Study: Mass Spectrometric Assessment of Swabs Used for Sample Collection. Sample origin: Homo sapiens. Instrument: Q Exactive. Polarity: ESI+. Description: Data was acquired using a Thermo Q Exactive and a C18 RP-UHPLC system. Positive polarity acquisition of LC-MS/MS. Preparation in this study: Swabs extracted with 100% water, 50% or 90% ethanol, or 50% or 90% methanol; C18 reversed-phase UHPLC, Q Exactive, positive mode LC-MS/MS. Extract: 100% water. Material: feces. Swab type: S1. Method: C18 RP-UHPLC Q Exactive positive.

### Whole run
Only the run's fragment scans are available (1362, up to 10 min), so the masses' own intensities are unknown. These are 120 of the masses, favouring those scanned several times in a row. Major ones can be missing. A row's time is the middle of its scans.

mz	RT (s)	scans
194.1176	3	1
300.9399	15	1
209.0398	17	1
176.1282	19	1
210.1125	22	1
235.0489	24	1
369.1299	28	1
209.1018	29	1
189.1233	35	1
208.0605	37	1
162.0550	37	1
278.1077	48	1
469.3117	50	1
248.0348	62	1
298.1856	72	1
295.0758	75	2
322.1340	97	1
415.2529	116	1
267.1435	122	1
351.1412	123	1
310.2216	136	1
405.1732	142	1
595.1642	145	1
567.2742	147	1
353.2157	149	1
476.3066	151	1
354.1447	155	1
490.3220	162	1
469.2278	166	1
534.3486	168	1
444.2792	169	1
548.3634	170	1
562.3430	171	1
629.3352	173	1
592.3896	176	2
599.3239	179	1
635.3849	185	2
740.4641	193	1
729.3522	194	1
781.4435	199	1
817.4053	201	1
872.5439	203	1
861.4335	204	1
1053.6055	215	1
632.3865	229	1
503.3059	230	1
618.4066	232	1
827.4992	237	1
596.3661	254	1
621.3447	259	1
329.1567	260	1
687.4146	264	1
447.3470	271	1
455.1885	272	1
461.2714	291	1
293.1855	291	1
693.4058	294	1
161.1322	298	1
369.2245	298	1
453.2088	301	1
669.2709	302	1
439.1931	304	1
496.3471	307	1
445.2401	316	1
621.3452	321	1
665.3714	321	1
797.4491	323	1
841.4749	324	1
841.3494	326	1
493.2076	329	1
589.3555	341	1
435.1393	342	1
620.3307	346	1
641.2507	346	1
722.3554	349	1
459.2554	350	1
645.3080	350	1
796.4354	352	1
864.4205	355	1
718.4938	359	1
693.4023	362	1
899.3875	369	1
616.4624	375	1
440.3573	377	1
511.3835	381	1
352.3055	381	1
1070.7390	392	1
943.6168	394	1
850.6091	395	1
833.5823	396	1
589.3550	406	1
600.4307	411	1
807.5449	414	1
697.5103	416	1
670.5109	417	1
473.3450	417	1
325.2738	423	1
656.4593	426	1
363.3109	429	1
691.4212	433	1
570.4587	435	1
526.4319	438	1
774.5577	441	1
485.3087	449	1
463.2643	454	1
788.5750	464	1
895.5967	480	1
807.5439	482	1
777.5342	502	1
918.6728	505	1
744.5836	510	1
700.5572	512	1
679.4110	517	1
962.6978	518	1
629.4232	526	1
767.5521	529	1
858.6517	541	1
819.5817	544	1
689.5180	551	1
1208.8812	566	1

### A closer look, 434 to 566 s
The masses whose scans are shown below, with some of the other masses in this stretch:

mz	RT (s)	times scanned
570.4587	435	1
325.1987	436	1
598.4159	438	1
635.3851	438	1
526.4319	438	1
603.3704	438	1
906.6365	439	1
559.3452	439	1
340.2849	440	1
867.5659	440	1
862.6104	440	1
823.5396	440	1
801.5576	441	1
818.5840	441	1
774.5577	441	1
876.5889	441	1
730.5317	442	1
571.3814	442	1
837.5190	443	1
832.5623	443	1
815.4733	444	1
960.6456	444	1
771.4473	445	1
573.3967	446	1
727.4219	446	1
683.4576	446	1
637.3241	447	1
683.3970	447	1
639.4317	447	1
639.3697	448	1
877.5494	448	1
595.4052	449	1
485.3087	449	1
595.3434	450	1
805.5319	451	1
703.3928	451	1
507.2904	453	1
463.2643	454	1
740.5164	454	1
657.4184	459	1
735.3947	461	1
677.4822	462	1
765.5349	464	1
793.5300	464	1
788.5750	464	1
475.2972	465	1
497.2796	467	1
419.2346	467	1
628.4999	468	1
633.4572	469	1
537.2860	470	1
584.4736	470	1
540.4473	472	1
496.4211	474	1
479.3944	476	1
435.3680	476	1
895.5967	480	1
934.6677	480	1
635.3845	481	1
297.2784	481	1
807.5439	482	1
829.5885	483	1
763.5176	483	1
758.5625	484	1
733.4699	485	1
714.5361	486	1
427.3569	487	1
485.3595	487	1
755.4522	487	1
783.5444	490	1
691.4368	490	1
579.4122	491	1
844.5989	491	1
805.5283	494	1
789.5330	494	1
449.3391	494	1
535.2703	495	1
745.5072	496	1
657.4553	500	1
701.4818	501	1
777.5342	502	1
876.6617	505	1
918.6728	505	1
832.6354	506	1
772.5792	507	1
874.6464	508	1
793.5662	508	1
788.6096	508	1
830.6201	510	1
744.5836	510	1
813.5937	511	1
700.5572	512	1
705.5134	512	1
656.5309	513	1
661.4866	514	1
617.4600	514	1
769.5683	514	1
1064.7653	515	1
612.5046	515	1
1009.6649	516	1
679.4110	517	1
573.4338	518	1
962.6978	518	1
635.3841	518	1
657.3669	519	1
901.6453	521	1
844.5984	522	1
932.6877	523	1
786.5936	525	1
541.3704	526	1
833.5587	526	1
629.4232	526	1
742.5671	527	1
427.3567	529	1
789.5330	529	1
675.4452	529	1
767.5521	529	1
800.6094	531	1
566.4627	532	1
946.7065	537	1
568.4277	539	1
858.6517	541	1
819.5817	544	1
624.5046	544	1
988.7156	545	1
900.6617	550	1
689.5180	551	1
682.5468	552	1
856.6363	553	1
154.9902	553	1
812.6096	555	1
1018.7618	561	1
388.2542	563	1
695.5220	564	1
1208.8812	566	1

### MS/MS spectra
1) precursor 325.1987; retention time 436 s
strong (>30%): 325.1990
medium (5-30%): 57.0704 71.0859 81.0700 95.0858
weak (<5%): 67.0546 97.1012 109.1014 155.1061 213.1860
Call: Likely formula C16H30O5 ([M+Na]+, ion C16H30NaO5+). This ion alone may not settle the call. Estimated probability 0.83.
Peak assignments: 57.0704 C4H9+ | 67.0546 C5H7+ | 71.0859 C5H11+ | 81.0700 C6H9+ | 95.0858 C7H11+ | 97.1012 C7H13+ | 109.1014 C8H13+ | 155.1061 C9H15O2+ | 213.1860 C13H25O2+ | 325.1990 C16H30NaO5+ precursor

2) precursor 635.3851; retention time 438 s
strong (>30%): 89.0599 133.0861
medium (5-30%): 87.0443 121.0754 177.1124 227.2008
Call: [M+H]+ of C28H58O15; probably HO-PEG14-OH, OCCOCCOCCOCCOCCOCCOCCOCCOCCOCCOCCOCCOCCOCCO or a near isomer. Estimated probability 0.80. Class: Organooxygen compounds.
Ranked candidates for C28H58O15 [M+H]+: 0.41 HO-PEG14-OH, OCCOCCOCCOCCOCCOCCOCCOCCOCCOCCOCCOCCOCCOCCO | 0.59 other
Peak assignments: 87.0443 C4H7O2+ | 89.0599 C4H9O2+ | 227.2008 C14H27O2+

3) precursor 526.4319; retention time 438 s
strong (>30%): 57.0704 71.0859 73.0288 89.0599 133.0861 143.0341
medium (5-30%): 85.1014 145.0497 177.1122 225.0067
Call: [M+NH4]+ of C27H56O8; a weak lead is CCCCCCCCCCCCCOCCOCCOCCOCCOCCOCCOCCO or something close to it. Estimated probability 0.65. Class: Organooxygen compounds.
Peak assignments: 57.0704 C4H9+ | 71.0859 C5H11+ | 73.0288 C3H5O2+ | 85.1014 C6H13+ | 143.0341 C6H7O4+ | 145.0497 C6H9O4+

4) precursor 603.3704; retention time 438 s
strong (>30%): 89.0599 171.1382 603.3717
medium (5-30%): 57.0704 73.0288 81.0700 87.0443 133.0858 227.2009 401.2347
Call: Likely formula C29H56O11 ([M+Na]+, ion C29H56NaO11+). This ion alone may not settle the call. Estimated probability 0.74.
Peak assignments: 57.0704 C4H9+ | 73.0288 C3H5O2+ | 81.0700 C6H9+ | 87.0443 C4H7O2+ | 89.0599 C4H9O2+ | 171.1382 C10H19O2+ | 227.2009 C14H27O2+ | 603.3717 C29H56NaO11+ precursor

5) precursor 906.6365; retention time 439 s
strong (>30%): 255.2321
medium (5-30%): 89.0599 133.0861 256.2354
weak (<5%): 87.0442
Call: [M+NH4]+ of C44H88O17; probably CCCCCCCCCCCCCC(=O)OCCOCCOCCOCCOCCOCCOCCOCCOCCOCCOCCOCCOCCOCCOCCO or a near isomer. Estimated probability 0.77. Class: Fatty Acyls.
Peak assignments: 87.0442 C4H7O2+ | 89.0599 C4H9O2+ | 255.2321 C16H31O2+

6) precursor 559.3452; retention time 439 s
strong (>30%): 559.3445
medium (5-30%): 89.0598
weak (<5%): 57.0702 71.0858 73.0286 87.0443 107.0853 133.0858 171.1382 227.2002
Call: By mass alone: 171.1382 C10H19O2+, 107.0853 C8H11+, 89.0598 C4H9O2+, 87.0443 C4H7O2+, 73.0286 C3H5O2+, 71.0858 C5H11+, 57.0702 C4H9+. Possible markers: 89.0598 (polyethylene glycol unit). Formula candidates: C29H51O10+ 0.11. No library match.

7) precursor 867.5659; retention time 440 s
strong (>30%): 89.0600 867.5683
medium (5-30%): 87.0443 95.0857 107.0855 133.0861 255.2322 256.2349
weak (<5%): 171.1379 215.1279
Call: [M+Na]+ of C42H84O16; probably CCCCCCCCCCCCCC(=O)OCCOCCOCCOCCOCCOCCOCCOCCOCCOCCOCCOCCOCCOCCO or a near isomer. Estimated probability 0.73. Class: Fatty Acyls. This ion alone may not settle the call.
Peak assignments: 87.0443 C4H7O2+ | 89.0600 C4H9O2+ | 95.0857 C7H11+ | 107.0855 C8H11+ | 171.1379 C10H19O2+ | 215.1279 C11H19O4+ | 255.2322 C16H31O2+ | 867.5683 C42H84NaO16+ precursor

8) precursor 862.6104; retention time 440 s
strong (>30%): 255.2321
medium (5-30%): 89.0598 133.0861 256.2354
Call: Appears at about the same time as scan 7, and together they fit one molecule, C42H84O16, as [M+Na]+ there and [M+NH4]+ here. [M+NH4]+ of C42H84O16; probably CCCCCCCCCCCCCC(=O)OCCOCCOCCOCCOCCOCCOCCOCCOCCOCCOCCOCCOCCOCCO or a near isomer. Estimated probability 0.77. Class: Fatty Acyls.
Peak assignments: 89.0598 C4H9O2+ | 255.2321 C16H31O2+

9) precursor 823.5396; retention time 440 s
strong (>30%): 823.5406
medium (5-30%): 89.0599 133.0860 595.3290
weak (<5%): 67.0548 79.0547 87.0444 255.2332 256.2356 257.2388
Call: [M+Na]+ of C40H80O15; a weak lead is CCCCCCCCCCCCCC(=O)OCCOCCOCCOCCOCCOCCOCCOCCOCCOCCOCCOCCOCCO or something close to it. This ion alone may not settle the call. Estimated probability 0.70.
Peak assignments: 67.0548 C5H7+ | 79.0547 C6H7+ | 87.0444 C4H7O2+ | 89.0599 C4H9O2+ | 255.2332 C16H31O2+ | 595.3290 C26H52NaO13+ | 823.5406 C40H80NaO15+ precursor

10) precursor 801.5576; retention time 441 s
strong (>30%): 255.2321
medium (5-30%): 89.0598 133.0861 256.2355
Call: Comes out with scan 9, and together they fit one molecule, C40H80O15, as [M+Na]+ there and [M+H]+ here. [M+H]+ of C40H80O15; probably CCCCCCCCCCCCCC(=O)OCCOCCOCCOCCOCCOCCOCCOCCOCCOCCOCCOCCOCCO or a near isomer. Estimated probability 0.75.
Peak assignments: 89.0598 C4H9O2+ | 255.2321 C16H31O2+

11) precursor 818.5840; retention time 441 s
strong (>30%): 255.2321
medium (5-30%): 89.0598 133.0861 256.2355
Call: Elutes with scan 10, and together they fit one molecule, C40H80O15, as [M+H]+ there and [M+NH4]+ here. [M+NH4]+ of C40H80O15; probably CCCCCCCCCCCCCC(=O)OCCOCCOCCOCCOCCOCCOCCOCCOCCOCCOCCOCCOCCO or a near isomer. Estimated probability 0.78. Class: Fatty Acyls.
Peak assignments: 89.0598 C4H9O2+ | 255.2321 C16H31O2+

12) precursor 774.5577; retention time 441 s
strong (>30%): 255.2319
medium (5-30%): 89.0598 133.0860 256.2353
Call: [M+NH4]+ of C38H76O14; probably CCCCCCCCCCCCCC(=O)OCCOCCOCCOCCOCCOCCOCCOCCOCCOCCOCCOCCO or a near isomer. Estimated probability 0.71.
Peak assignments: 89.0598 C4H9O2+ | 255.2319 C16H31O2+

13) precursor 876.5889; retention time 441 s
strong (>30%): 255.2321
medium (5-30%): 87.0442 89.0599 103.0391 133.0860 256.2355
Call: By mass alone: 103.0391 C4H7O3+, 89.0599 C4H9O2+, 87.0442 C4H7O2+. Possible markers: 89.0599 (polyethylene glycol unit). No formula scored well. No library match.

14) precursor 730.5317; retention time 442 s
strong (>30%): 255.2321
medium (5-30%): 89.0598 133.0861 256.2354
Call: [M+NH4]+ of C36H72O13; probably CCCCCCCCCCCCCC(=O)OCCOCCOCCOCCOCCOCCOCCOCCOCCOCCOCCO or a near isomer. Estimated probability 0.74. Class: Fatty Acyls.
Peak assignments: 89.0598 C4H9O2+ | 255.2321 C16H31O2+

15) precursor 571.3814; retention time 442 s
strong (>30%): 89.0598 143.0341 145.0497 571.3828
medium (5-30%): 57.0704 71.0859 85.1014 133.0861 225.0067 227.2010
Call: Ion formula probably C29H56NaO9+. This ion alone may not settle the call. Estimated probability 0.71.
Peak assignments: 57.0704 C4H9+ | 71.0859 C5H11+ | 85.1014 C6H13+ | 89.0598 C4H9O2+ | 143.0341 C6H7O4+ | 145.0497 C6H9O4+ | 227.2010 C14H27O2+ | 571.3828 C29H56NaO9+ precursor

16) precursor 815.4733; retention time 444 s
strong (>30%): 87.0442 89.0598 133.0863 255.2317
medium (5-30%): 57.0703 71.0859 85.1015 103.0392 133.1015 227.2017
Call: By mass alone: 103.0392 C4H7O3+, 89.0598 C4H9O2+, 87.0442 C4H7O2+, 85.1015 C6H13+, 71.0859 C5H11+, 57.0703 C4H9+. Possible markers: 89.0598 (polyethylene glycol unit). No formula scored well. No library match.

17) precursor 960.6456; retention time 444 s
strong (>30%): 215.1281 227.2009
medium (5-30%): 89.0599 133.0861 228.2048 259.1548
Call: Ion formula probably C47H94NO18+. Estimated probability 0.54.
Ranked candidates for C47H90O18 [M+NH4]+: 0.14 CCCCCCCCCCCC(=O)OCCOCCOCCOCCOCCOCCOCCOCCOCCOCCOCCOCCOCCOC(=O)CCCCCCCC(=O)O (in silico) | 0.86 other
Peak assignments: 89.0599 C4H9O2+ | 215.1281 C11H19O4+ | 227.2009 C14H27O2+ | 259.1548 C13H23O5+

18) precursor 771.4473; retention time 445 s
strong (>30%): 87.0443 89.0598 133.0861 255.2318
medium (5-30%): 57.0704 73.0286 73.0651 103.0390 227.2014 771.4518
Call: By mass alone: 103.0390 C4H7O3+, 89.0598 C4H9O2+, 87.0443 C4H7O2+, 73.0651 C4H9O+, 73.0286 C3H5O2+, 57.0704 C4H9+. Possible markers: 89.0598 (polyethylene glycol unit). No formula scored well. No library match.

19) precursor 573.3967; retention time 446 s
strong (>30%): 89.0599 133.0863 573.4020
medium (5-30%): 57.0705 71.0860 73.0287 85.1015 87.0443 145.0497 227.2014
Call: By mass alone: 145.0497 C6H9O4+, 89.0599 C4H9O2+, 87.0443 C4H7O2+, 85.1015 C6H13+, 73.0287 C3H5O2+, 71.0860 C5H11+, 57.0705 C4H9+. Possible markers: 89.0599 (polyethylene glycol unit). Formula candidates: C29H58NaO9+ 0.26. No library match.

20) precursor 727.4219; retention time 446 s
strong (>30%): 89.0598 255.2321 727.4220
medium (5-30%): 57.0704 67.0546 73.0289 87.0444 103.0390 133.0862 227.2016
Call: By mass alone: 103.0390 C4H7O3+, 89.0598 C4H9O2+, 87.0444 C4H7O2+, 73.0289 C3H5O2+, 67.0546 C5H7+, 57.0704 C4H9+. Possible markers: 89.0598 (polyethylene glycol unit). Formula candidates: C33H63N2O15+ 0.15. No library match.

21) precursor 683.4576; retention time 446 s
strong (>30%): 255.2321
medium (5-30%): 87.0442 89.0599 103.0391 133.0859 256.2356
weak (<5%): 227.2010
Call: Ion formula probably C34H67O13+. Estimated probability 0.51.
Peak assignments: 87.0442 C4H7O2+ | 89.0599 C4H9O2+ | 103.0391 C4H7O3+ | 227.2010 C14H27O2+ | 255.2321 C16H31O2+

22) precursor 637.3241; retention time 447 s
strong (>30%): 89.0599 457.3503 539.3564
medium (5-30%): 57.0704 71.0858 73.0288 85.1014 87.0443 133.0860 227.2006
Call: By mass alone: 89.0599 C4H9O2+, 87.0443 C4H7O2+, 85.1014 C6H13+, 73.0288 C3H5O2+, 71.0858 C5H11+, 57.0704 C4H9+. Possible markers: 89.0599 (polyethylene glycol unit). No formula scored well. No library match.

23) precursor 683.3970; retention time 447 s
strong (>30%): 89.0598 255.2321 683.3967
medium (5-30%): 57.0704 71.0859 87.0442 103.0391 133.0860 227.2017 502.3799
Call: By mass alone: 103.0391 C4H7O3+, 89.0598 C4H9O2+, 87.0442 C4H7O2+, 71.0859 C5H11+, 57.0704 C4H9+. Possible markers: 89.0598 (polyethylene glycol unit). Formula candidates: C36H59O12+ 0.13. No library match.

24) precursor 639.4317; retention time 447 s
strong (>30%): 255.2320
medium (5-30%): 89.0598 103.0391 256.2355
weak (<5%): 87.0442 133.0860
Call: Ion formula probably C32H63O12+. Estimated probability 0.54.
Ranked candidates for C32H62O12 [M+H]+: 0.15 CCCCCCCCCCCCCC(=O)OCCOCCOCCOCCOCCOCCOCCOCCOCC(=O)O (in silico) | 0.85 other
Peak assignments: 87.0442 C4H7O2+ | 89.0598 C4H9O2+ | 103.0391 C4H7O3+ | 255.2320 C16H31O2+

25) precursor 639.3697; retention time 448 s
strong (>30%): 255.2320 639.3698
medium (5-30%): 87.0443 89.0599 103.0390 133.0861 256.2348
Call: By mass alone: 103.0390 C4H7O3+, 89.0599 C4H9O2+, 87.0443 C4H7O2+. Formula candidates: C29H55N2O13+ 0.13. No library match.

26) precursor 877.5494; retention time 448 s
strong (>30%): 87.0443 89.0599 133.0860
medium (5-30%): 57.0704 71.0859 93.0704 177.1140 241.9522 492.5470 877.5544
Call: Ion formula probably C43H82NaO16+. This ion alone may not settle the call. Estimated probability 0.73.
Peak assignments: 57.0704 C4H9+ | 71.0859 C5H11+ | 87.0443 C4H7O2+ | 89.0599 C4H9O2+ | 93.0704 C7H9+ | 877.5544 C43H82NaO16+ precursor

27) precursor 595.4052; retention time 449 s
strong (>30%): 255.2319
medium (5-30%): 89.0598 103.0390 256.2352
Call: Ion formula probably C30H59O11+. This ion alone may not settle the call. Estimated probability 0.87.
Peak assignments: 89.0598 C4H9O2+ | 103.0390 C4H7O3+ | 255.2319 C16H31O2+

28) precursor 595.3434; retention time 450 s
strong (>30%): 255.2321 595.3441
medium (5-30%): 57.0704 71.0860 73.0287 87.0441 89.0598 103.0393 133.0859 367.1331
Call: By mass alone: 103.0393 C4H7O3+, 89.0598 C4H9O2+, 87.0441 C4H7O2+, 73.0287 C3H5O2+, 71.0860 C5H11+, 57.0704 C4H9+. Possible markers: 89.0598 (polyethylene glycol unit). No formula scored well. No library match.

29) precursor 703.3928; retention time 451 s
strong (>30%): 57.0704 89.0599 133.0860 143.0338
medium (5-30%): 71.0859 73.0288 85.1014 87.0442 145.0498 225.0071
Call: By mass alone: 145.0498 C6H9O4+, 89.0599 C4H9O2+, 87.0442 C4H7O2+, 85.1014 C6H13+, 73.0288 C3H5O2+, 71.0859 C5H11+, 57.0704 C4H9+. Possible markers: 89.0599 (polyethylene glycol unit). No formula scored well. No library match.

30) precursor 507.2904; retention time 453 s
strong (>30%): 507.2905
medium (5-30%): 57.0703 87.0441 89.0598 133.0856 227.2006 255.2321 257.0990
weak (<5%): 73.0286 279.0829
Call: By mass alone: 89.0598 C4H9O2+, 87.0441 C4H7O2+, 73.0286 C3H5O2+, 57.0703 C4H9+. Possible markers: 89.0598 (polyethylene glycol unit). No formula scored well. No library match.

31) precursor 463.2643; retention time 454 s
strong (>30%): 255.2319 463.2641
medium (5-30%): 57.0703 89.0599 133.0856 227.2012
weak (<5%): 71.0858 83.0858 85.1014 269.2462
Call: By mass alone: 89.0599 C4H9O2+, 85.1014 C6H13+, 83.0858 C6H11+, 71.0858 C5H11+, 57.0703 C4H9+. Possible markers: 89.0599 (polyethylene glycol unit). Formula candidates: C21H39N2O9+ 0.48. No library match.

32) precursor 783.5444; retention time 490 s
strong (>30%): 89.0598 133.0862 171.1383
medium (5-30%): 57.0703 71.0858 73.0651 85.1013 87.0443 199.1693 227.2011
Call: By mass alone: 171.1383 C10H19O2+, 89.0598 C4H9O2+, 87.0443 C4H7O2+, 85.1013 C6H13+, 73.0651 C4H9O+, 71.0858 C5H11+, 57.0703 C4H9+. Possible markers: 89.0598 (polyethylene glycol unit). No formula scored well. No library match.

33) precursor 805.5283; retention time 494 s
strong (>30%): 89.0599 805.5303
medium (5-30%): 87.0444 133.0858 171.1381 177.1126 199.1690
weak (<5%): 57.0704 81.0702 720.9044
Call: [M+Na]+ of C40H78O14; a weak lead is CCCCCCCCCCCC(=O)OCCOCCOCCOCCOCCOCCOCCOCCOCCOCCOCCOC(=O)CCCCC or something close to it. This ion alone may not settle the call. Estimated probability 0.51.
Peak assignments: 57.0704 C4H9+ | 81.0702 C6H9+ | 87.0444 C4H7O2+ | 89.0599 C4H9O2+ | 171.1381 C10H19O2+ | 199.1690 C12H23O2+ | 805.5303 C40H78NaO14+ precursor

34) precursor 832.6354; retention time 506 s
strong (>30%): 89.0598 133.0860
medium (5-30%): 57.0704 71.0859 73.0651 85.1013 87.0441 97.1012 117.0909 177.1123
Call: [M+NH4]+ of C42H86O14; a weak lead is CCCCCCCCCCCCCCCCOCCOCCOCCOCCOCCOCCOCCOCCOCCOCCOCCOCCOCCO or something close to it. Estimated probability 0.56. Class: Organooxygen compounds.
Peak assignments: 57.0704 C4H9+ | 71.0859 C5H11+ | 73.0651 C4H9O+ | 85.1013 C6H13+ | 87.0441 C4H7O2+ | 89.0598 C4H9O2+ | 97.1012 C7H13+ | 117.0909 C6H13O2+

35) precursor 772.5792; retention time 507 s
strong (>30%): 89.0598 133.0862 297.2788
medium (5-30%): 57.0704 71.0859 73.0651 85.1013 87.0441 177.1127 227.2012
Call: Likely formula C39H78O13 ([M+NH4]+, ion C39H82NO13+). Estimated probability 0.81.
Ranked candidates for C39H78O13 [M+NH4]+: 0.19 CCCCCCCCCCCCCCCCC(=O)OCCOCCOCCOCCOCCOCCOCCOCCOCCOCCOCCO (in silico) | 0.81 other
Peak assignments: 57.0704 C4H9+ | 71.0859 C5H11+ | 73.0651 C4H9O+ | 85.1013 C6H13+ | 87.0441 C4H7O2+ | 89.0598 C4H9O2+ | 227.2012 C14H27O2+ | 297.2788 C19H37O2+

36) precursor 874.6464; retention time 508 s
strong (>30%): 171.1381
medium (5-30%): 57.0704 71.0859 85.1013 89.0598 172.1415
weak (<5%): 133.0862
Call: By mass alone: 171.1381 C10H19O2+, 89.0598 C4H9O2+, 85.1013 C6H13+, 71.0859 C5H11+, 57.0704 C4H9+. Possible markers: 89.0598 (polyethylene glycol unit). No formula scored well. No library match.

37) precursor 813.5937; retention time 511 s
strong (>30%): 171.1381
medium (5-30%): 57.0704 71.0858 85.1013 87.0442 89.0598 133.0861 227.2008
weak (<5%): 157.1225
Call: Ion formula probably C42H85O14+. Estimated probability 0.60.
Peak assignments: 57.0704 C4H9+ | 71.0858 C5H11+ | 85.1013 C6H13+ | 87.0442 C4H7O2+ | 89.0598 C4H9O2+ | 157.1225 C9H17O2+ | 171.1381 C10H19O2+ | 227.2008 C14H27O2+

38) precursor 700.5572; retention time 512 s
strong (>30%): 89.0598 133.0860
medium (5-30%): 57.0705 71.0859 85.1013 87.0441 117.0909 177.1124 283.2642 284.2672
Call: [M+NH4]+ of C36H74O11; a weak lead is CCCCCCCCCCCCCCCCOCCOCCOCCOCCOCCOCCOCCOCCOCCOCCO or something close to it. Estimated probability 0.52. Class: Organooxygen compounds.
Ranked candidates for C36H74O11 [M+NH4]+: 0.40 CCCCCCCCCCCCCCCCOCCOCCOCCOCCOCCOCCOCCOCCOCCOCCO | 0.60 other
Peak assignments: 57.0705 C4H9+ | 71.0859 C5H11+ | 85.1013 C6H13+ | 87.0441 C4H7O2+ | 89.0598 C4H9O2+ | 117.0909 C6H13O2+ | 283.2642 C18H35O2+

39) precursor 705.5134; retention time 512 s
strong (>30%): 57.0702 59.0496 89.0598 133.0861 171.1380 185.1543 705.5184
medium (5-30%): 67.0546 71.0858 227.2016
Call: Comes out with scan 38, and the two masses fit one molecule, C36H74O11, as [M+NH4]+ there and [M+Na]+ here. From this scan alone: Formula candidates: C38H73O11+ 0.74. If right, neutral C38H72O11, [M+H]+. If C38H73O11+: peaks explained: 227.2016 C14H27O2+, 185.1543 C11H21O2+, 171.1380 C10H19O2+, 71.0858 C5H11+, 67.0546 C5H7+, 59.0496 C3H7O+, 57.0702 C4H9+. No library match.

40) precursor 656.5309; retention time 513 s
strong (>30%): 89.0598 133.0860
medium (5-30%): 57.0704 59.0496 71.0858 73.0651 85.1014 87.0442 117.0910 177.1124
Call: [M+NH4]+ of C34H70O10; probably CCCCCCCCCCCCCCCCOCCOCCOCCOCCOCCOCCOCCOCCOCCO or a near isomer. Estimated probability 0.71. Class: Organooxygen compounds.
Peak assignments: 57.0704 C4H9+ | 59.0496 C3H7O+ | 71.0858 C5H11+ | 73.0651 C4H9O+ | 85.1014 C6H13+ | 87.0442 C4H7O2+ | 117.0910 C6H13O2+

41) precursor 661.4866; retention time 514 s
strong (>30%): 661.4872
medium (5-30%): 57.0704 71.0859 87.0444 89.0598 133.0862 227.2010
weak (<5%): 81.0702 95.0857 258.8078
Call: Elutes with scan 40, and the two masses fit one molecule, C34H70O10, as [M+NH4]+ there and [M+Na]+ here. The ion is then C34H70NaO10+.
Peak assignments: 57.0704 C4H9+ | 71.0859 C5H11+ | 81.0702 C6H9+ | 87.0444 C4H7O2+ | 95.0857 C7H11+ | 227.2010 C14H27O2+ | 661.4872 C34H70NaO10+ precursor

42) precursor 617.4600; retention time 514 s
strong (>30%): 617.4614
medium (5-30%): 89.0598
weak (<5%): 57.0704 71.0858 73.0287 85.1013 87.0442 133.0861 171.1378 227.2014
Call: Likely formula C32H66O9 ([M+Na]+, ion C32H66NaO9+). This ion alone may not settle the call. Estimated probability 0.86.
Peak assignments: 57.0704 C4H9+ | 71.0858 C5H11+ | 73.0287 C3H5O2+ | 85.1013 C6H13+ | 87.0442 C4H7O2+ | 171.1378 C10H19O2+ | 227.2014 C14H27O2+ | 617.4614 C32H66NaO9+ precursor

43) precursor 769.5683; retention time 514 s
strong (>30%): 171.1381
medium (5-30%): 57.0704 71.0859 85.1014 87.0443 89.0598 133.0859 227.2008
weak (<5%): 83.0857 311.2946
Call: By mass alone: 171.1381 C10H19O2+, 89.0598 C4H9O2+, 87.0443 C4H7O2+, 85.1014 C6H13+, 71.0859 C5H11+, 57.0704 C4H9+. Possible markers: 89.0598 (polyethylene glycol unit). No formula scored well. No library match.

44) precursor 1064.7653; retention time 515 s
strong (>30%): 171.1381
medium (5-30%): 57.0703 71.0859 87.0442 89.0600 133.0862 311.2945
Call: By mass alone: 171.1381 C10H19O2+, 89.0600 C4H9O2+, 87.0442 C4H7O2+, 71.0859 C5H11+, 57.0703 C4H9+. Possible markers: 89.0600 (polyethylene glycol unit). No formula scored well. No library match.

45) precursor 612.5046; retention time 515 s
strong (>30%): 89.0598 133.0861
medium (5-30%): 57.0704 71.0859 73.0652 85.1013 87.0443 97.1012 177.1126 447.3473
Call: Comes out with scan 42, and together they fit one molecule, C32H66O9, as [M+Na]+ there and [M+NH4]+ here. [M+NH4]+ of C32H66O9; a weak lead is CCCCCCCCCCCCOCCOCCOCCOCCOCCOCCOCCOCCOCCCC or something close to it. Estimated probability 0.64. Class: Organooxygen compounds.
Peak assignments: 57.0704 C4H9+ | 71.0859 C5H11+ | 73.0652 C4H9O+ | 85.1013 C6H13+ | 87.0443 C4H7O2+ | 97.1012 C7H13+

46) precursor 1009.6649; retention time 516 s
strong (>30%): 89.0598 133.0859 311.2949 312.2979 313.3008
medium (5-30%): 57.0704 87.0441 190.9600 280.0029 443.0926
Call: By mass alone: 89.0598 C4H9O2+, 87.0441 C4H7O2+, 57.0704 C4H9+. Possible markers: 89.0598 (polyethylene glycol unit). No formula scored well. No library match.

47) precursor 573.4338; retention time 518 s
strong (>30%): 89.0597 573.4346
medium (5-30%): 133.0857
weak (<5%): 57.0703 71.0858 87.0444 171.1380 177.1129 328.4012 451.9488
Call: [M+Na]+ of C30H62O8; a weak lead is CCCCCCCCCCCCCCCCOCCOCCOCCOCCOCCOCCOCCO or something close to it. Estimated probability 0.57. Class: Organooxygen compounds. This ion alone may not settle the call.
Peak assignments: 57.0703 C4H9+ | 71.0858 C5H11+ | 87.0444 C4H7O2+ | 171.1380 C10H19O2+ | 573.4346 C30H62NaO8+ precursor

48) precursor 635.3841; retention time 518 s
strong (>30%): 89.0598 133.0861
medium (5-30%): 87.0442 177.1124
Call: [M+H]+ of C28H58O15; probably HO-PEG14-OH, OCCOCCOCCOCCOCCOCCOCCOCCOCCOCCOCCOCCOCCOCCO or a near isomer. Estimated probability 0.81. Class: Organooxygen compounds.
Ranked candidates for C28H58O15 [M+H]+: 0.42 HO-PEG14-OH, OCCOCCOCCOCCOCCOCCOCCOCCOCCOCCOCCOCCOCCOCCO | 0.58 other
Peak assignments: 87.0442 C4H7O2+ | 89.0598 C4H9O2+

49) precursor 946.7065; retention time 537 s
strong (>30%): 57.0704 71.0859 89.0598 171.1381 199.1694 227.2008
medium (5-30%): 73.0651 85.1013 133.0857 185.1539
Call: By mass alone: 171.1381 C10H19O2+, 89.0598 C4H9O2+, 85.1013 C6H13+, 73.0651 C4H9O+, 71.0859 C5H11+, 57.0704 C4H9+. Possible markers: 89.0598 (polyethylene glycol unit). No formula scored well. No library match.

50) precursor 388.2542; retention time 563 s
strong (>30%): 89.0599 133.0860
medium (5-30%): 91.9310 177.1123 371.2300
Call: Likely Octaethylene glycol, OCCOCCOCCOCCOCCOCCOCCOCCO (C16H34O9, [M+NH4]+). Estimated probability 0.90. Class: Organooxygen compounds.
Ranked candidates for C16H34O9 [M+NH4]+: 0.90 Octaethylene glycol, OCCOCCOCCOCCOCCOCCOCCOCCO | 0.10 other
Peak assignments: 89.0599 C4H9O2+

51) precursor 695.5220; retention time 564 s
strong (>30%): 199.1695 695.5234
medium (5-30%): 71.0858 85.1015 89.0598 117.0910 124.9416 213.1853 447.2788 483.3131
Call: By mass alone: 117.0910 C6H13O2+, 89.0598 C4H9O2+, 85.1015 C6H13+, 71.0858 C5H11+. Possible markers: 89.0598 (polyethylene glycol unit). Formula candidates: C44H71O6+ 0.11. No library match.

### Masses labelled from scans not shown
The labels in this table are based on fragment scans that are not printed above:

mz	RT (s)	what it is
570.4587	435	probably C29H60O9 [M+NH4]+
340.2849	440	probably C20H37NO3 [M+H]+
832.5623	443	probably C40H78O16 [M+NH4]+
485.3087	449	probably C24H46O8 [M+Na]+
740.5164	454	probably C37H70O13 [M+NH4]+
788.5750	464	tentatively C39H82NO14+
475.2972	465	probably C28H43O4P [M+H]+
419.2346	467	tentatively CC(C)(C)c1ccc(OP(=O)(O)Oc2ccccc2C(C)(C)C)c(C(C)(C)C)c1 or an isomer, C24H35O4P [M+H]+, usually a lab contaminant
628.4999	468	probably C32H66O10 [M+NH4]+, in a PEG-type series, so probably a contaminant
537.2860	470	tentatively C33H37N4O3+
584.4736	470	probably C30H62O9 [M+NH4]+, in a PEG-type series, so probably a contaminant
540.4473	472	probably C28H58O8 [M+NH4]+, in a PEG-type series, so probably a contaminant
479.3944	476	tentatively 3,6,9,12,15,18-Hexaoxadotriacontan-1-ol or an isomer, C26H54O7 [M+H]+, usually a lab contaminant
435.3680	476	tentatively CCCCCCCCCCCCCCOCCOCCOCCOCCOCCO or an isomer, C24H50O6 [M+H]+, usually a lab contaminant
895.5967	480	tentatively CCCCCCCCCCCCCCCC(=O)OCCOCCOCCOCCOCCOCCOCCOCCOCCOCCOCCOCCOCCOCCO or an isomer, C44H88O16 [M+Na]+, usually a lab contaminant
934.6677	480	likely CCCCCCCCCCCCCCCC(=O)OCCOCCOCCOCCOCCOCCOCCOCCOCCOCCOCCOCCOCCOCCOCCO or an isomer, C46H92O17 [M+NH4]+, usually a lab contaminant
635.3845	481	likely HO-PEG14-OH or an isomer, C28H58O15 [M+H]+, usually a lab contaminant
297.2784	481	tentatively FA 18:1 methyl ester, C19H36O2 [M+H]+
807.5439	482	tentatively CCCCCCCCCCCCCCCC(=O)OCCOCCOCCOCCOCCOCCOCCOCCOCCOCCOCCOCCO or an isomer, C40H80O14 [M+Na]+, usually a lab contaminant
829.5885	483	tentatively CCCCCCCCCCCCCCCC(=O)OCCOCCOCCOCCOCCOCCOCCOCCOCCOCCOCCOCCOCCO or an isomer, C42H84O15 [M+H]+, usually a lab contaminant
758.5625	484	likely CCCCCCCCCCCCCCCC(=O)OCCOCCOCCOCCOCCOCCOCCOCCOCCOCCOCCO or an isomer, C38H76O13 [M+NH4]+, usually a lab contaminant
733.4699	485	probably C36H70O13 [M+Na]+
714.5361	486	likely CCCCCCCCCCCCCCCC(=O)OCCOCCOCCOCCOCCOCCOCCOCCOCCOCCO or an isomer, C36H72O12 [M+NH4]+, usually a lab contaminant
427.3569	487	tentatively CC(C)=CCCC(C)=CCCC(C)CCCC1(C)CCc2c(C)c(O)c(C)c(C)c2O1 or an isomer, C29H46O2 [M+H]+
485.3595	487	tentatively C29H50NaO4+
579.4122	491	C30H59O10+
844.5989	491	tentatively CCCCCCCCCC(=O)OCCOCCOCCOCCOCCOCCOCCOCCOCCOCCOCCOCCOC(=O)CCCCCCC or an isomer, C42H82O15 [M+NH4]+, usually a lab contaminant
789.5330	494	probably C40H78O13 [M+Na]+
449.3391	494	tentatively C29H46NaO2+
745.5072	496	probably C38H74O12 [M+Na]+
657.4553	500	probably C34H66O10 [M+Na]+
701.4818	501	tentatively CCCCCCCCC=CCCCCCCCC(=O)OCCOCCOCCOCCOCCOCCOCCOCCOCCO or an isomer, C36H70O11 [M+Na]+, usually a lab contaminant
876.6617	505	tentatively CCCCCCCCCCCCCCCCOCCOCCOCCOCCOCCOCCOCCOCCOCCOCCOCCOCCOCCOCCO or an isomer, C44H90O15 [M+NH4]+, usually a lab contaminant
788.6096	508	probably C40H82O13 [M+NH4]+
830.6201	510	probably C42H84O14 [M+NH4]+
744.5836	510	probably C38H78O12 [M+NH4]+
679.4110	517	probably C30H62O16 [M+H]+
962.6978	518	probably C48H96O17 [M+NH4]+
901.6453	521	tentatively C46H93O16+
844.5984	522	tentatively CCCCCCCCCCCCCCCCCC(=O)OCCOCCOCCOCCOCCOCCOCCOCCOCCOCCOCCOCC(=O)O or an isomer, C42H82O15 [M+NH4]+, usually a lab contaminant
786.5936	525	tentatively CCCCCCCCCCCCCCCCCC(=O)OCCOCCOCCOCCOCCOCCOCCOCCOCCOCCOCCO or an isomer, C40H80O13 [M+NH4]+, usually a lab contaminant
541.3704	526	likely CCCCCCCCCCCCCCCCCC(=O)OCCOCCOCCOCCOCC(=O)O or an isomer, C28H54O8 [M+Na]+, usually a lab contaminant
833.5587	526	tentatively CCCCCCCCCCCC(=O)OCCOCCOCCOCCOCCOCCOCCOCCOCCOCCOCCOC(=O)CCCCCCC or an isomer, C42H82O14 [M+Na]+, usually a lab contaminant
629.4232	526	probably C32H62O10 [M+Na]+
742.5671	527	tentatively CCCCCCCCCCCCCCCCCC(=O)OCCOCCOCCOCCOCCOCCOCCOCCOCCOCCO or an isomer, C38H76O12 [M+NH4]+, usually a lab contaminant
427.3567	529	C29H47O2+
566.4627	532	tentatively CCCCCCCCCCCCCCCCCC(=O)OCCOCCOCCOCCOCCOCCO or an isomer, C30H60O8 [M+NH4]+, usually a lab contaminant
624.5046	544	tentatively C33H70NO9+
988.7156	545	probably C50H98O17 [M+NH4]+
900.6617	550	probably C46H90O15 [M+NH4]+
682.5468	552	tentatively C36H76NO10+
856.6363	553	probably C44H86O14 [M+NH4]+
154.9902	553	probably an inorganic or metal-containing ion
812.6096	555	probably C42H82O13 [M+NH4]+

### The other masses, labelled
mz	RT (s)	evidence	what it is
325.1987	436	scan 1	probably C16H30O5 [M+Na]+
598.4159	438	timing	probably [M+NH4]+ of the molecule that gives 603.3704 (C29H56O11)
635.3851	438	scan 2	likely HO-PEG14-OH or an isomer, C28H58O15 [M+H]+, usually a lab contaminant
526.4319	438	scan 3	tentatively CCCCCCCCCCCCCOCCOCCOCCOCCOCCOCCOCCO or an isomer, C27H56O8 [M+NH4]+, usually a lab contaminant
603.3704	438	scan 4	probably C29H56O11 [M+Na]+
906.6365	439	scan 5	likely CCCCCCCCCCCCCC(=O)OCCOCCOCCOCCOCCOCCOCCOCCOCCOCCOCCOCCOCCOCCOCCO or an isomer, C44H88O17 [M+NH4]+, usually a lab contaminant
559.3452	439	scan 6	unlabelled
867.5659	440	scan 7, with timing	probably [M+Na]+ of the molecule that gives 862.6104 (C42H84O16), usually a lab contaminant
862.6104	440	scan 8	likely CCCCCCCCCCCCCC(=O)OCCOCCOCCOCCOCCOCCOCCOCCOCCOCCOCCOCCOCCOCCO or an isomer, C42H84O16 [M+NH4]+, usually a lab contaminant
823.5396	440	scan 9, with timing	probably [M+Na]+ of the molecule that gives 801.5576 (C40H80O15), usually a lab contaminant
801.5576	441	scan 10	likely CCCCCCCCCCCCCC(=O)OCCOCCOCCOCCOCCOCCOCCOCCOCCOCCOCCOCCOCCO or an isomer, C40H80O15 [M+H]+, usually a lab contaminant
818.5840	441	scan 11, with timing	probably [M+NH4]+ of the molecule that gives 801.5576 (C40H80O15), usually a lab contaminant
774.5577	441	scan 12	likely CCCCCCCCCCCCCC(=O)OCCOCCOCCOCCOCCOCCOCCOCCOCCOCCOCCOCCO or an isomer, C38H76O14 [M+NH4]+, usually a lab contaminant
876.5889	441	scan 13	unlabelled
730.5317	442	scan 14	likely CCCCCCCCCCCCCC(=O)OCCOCCOCCOCCOCCOCCOCCOCCOCCOCCOCCO or an isomer, C36H72O13 [M+NH4]+, usually a lab contaminant
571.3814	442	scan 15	tentatively C29H56NaO9+
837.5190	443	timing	probably [M+Na]+ of the molecule that gives 832.5623 (C40H78O16)
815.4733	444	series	likely a PEG-type polymer or detergent, one of a series with steps of C2H4O
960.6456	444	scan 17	tentatively C47H94NO18+
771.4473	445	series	likely a PEG-type polymer or detergent, one of a series with steps of C2H4O
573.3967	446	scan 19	unlabelled
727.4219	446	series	likely a PEG-type polymer or detergent, one of a series with steps of C2H4O
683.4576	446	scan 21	tentatively C34H67O13+
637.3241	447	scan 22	unlabelled
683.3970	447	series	likely a PEG-type polymer or detergent, one of a series with steps of C2H4O
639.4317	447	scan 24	tentatively C32H63O12+
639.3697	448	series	likely a PEG-type polymer or detergent, one of a series with steps of C2H4O
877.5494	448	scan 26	tentatively C43H82NaO16+
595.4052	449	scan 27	tentatively C30H59O11+
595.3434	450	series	likely a PEG-type polymer or detergent, one of a series with steps of C2H4O
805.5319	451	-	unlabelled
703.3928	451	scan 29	unlabelled
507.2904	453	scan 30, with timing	probably [M+2Na-H]+ of the molecule that gives 485.3087 (C24H46O8)
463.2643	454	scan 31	unlabelled
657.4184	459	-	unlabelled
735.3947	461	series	likely a PEG-type polymer or detergent, one of a series with steps of C2H4O
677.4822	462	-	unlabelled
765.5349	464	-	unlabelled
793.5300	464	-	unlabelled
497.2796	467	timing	probably [M+Na]+ of the molecule that gives 475.2972 (C28H43O4P)
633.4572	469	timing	probably [M+Na]+ of the molecule that gives 628.4999 (C32H66O10), in a PEG-type series, so probably a contaminant
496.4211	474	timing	probably [M+NH4]+ of the molecule that gives 479.3944 (tentatively 3,6,9,12,15,18-Hexaoxadotriacontan-1-ol or an isomer), usually a lab contaminant
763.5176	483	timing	probably [M+Na]+ of the molecule that gives 758.5625 (C38H76O13), usually a lab contaminant
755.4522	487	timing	probably [M+2Na-H]+ of the molecule that gives 733.4699 (C36H70O13)
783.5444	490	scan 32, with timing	probably [M+H]+ of the molecule that gives 805.5283 (C40H78O14), usually a lab contaminant
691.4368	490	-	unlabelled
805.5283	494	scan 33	tentatively CCCCCCCCCCCC(=O)OCCOCCOCCOCCOCCOCCOCCOCCOCCOCCOCCOC(=O)CCCCC or an isomer, C40H78O14 [M+Na]+, usually a lab contaminant
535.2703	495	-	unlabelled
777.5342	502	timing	probably [M+Na]+ of the molecule that gives 772.5792 (C39H78O13)
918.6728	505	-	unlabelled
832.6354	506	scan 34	tentatively CCCCCCCCCCCCCCCCOCCOCCOCCOCCOCCOCCOCCOCCOCCOCCOCCOCCOCCO or an isomer, C42H86O14 [M+NH4]+, usually a lab contaminant
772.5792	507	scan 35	probably C39H78O13 [M+NH4]+
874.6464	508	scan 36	unlabelled
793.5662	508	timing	probably [M+Na]+ of the molecule that gives 788.6096 (C40H82O13)
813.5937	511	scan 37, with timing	probably [M+H]+ of the molecule that gives 830.6201 (C42H84O14)
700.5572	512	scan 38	tentatively CCCCCCCCCCCCCCCCOCCOCCOCCOCCOCCOCCOCCOCCOCCOCCO or an isomer, C36H74O11 [M+NH4]+, usually a lab contaminant
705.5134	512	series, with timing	probably [M+Na]+ of the molecule that gives 700.5572 (C36H74O11), usually a lab contaminant
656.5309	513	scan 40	likely CCCCCCCCCCCCCCCCOCCOCCOCCOCCOCCOCCOCCOCCOCCO or an isomer, C34H70O10 [M+NH4]+, usually a lab contaminant
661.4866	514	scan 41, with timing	probably [M+Na]+ of the molecule that gives 656.5309 (likely CCCCCCCCCCCCCCCCOCCOCCOCCOCCOCCOCCOCCOCCOCCO or an isomer), usually a lab contaminant
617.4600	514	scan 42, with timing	probably [M+Na]+ of the molecule that gives 612.5046 (tentatively CCCCCCCCCCCCOCCOCCOCCOCCOCCOCCOCCOCCOCCCC or an isomer), usually a lab contaminant
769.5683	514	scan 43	unlabelled
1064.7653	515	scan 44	unlabelled
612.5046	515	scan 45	tentatively CCCCCCCCCCCCOCCOCCOCCOCCOCCOCCOCCOCCOCCCC or an isomer, C32H66O9 [M+NH4]+, usually a lab contaminant
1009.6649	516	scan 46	unlabelled
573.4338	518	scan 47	tentatively CCCCCCCCCCCCCCCCOCCOCCOCCOCCOCCOCCOCCO or an isomer, C30H62O8 [M+Na]+, usually a lab contaminant
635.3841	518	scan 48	likely HO-PEG14-OH or an isomer, C28H58O15 [M+H]+, usually a lab contaminant
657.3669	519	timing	probably [M+Na]+ of the molecule that gives 635.3841 (likely HO-PEG14-OH or an isomer), usually a lab contaminant
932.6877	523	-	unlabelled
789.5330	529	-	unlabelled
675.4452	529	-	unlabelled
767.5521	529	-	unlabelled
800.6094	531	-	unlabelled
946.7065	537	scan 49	unlabelled
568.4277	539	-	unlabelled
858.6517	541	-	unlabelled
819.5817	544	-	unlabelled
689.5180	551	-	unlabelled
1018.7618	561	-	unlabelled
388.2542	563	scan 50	likely Octaethylene glycol, C16H34O9 [M+NH4]+, usually a lab contaminant
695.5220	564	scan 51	unlabelled
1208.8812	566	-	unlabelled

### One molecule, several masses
- At 438 s, 2 masses probably come from one molecule, C29H56O11: 603.3704 [M+Na]+ and 598.4159 [M+NH4]+.
- At 440 s, 2 masses probably come from one molecule, likely CCCCCCCCCCCCCC(=O)OCCOCCOCCOCCOCCOCCOCCOCCOCCOCCOCCOCCOCCOCCO or an isomer (C42H84O16), usually a lab contaminant: 862.6104 [M+NH4]+ and 867.5659 [M+Na]+.
- At 441 s, 3 masses probably come from one molecule, likely CCCCCCCCCCCCCC(=O)OCCOCCOCCOCCOCCOCCOCCOCCOCCOCCOCCOCCOCCO or an isomer (C40H80O15), usually a lab contaminant: 801.5576 [M+H]+, 823.5396 [M+Na]+ and 818.5840 [M+NH4]+.
- At 443 s, 2 masses probably come from one molecule, C40H78O16: 832.5623 [M+NH4]+ and 837.5190 [M+Na]+.
- At 449 s, 2 masses probably come from one molecule, C24H46O8: 485.3087 [M+Na]+ and 507.2904 [M+2Na-H]+.
- At 465 s, 2 masses probably come from one molecule, C28H43O4P: 475.2972 [M+H]+ and 497.2796 [M+Na]+.
- At 468 s, 2 masses probably come from one molecule, C32H66O10, in a PEG-type series, so probably a contaminant: 628.4999 [M+NH4]+ and 633.4572 [M+Na]+.
- At 476 s, 2 masses probably come from one molecule, tentatively 3,6,9,12,15,18-Hexaoxadotriacontan-1-ol or an isomer (C26H54O7), usually a lab contaminant: 479.3944 [M+H]+ and 496.4211 [M+NH4]+.
- At 484 s, 2 masses probably come from one molecule, likely CCCCCCCCCCCCCCCC(=O)OCCOCCOCCOCCOCCOCCOCCOCCOCCOCCOCCO or an isomer (C38H76O13), usually a lab contaminant: 758.5625 [M+NH4]+ and 763.5176 [M+Na]+.
- At 485 s, 2 masses probably come from one molecule, C36H70O13: 733.4699 [M+Na]+ and 755.4522 [M+2Na-H]+.
- At 494 s, 2 masses probably come from one molecule, tentatively CCCCCCCCCCCC(=O)OCCOCCOCCOCCOCCOCCOCCOCCOCCOCCOCCOC(=O)CCCCC or an isomer (C40H78O14), usually a lab contaminant: 805.5283 [M+Na]+ and 783.5444 [M+H]+.
- At 507 s, 2 masses probably come from one molecule, C39H78O13: 772.5792 [M+NH4]+ and 777.5342 [M+Na]+.
- At 508 s, 2 masses probably come from one molecule, C40H82O13: 788.6096 [M+NH4]+ and 793.5662 [M+Na]+.
- At 510 s, 2 masses probably come from one molecule, C42H84O14: 830.6201 [M+NH4]+ and 813.5937 [M+H]+.
- At 512 s, 2 masses probably come from one molecule, tentatively CCCCCCCCCCCCCCCCOCCOCCOCCOCCOCCOCCOCCOCCOCCOCCO or an isomer (C36H74O11), usually a lab contaminant: 700.5572 [M+NH4]+ and 705.5134 [M+Na]+.
- At 513 s, 2 masses probably come from one molecule, likely CCCCCCCCCCCCCCCCOCCOCCOCCOCCOCCOCCOCCOCCOCCO or an isomer (C34H70O10), usually a lab contaminant: 656.5309 [M+NH4]+ and 661.4866 [M+Na]+.
- At 515 s, 2 masses probably come from one molecule, tentatively CCCCCCCCCCCCOCCOCCOCCOCCOCCOCCOCCOCCOCCCC or an isomer (C32H66O9), usually a lab contaminant: 612.5046 [M+NH4]+ and 617.4600 [M+Na]+.
- At 518 s, 2 masses probably come from one molecule, likely HO-PEG14-OH or an isomer (C28H58O15), usually a lab contaminant: 635.3841 [M+H]+ and 657.3669 [M+Na]+.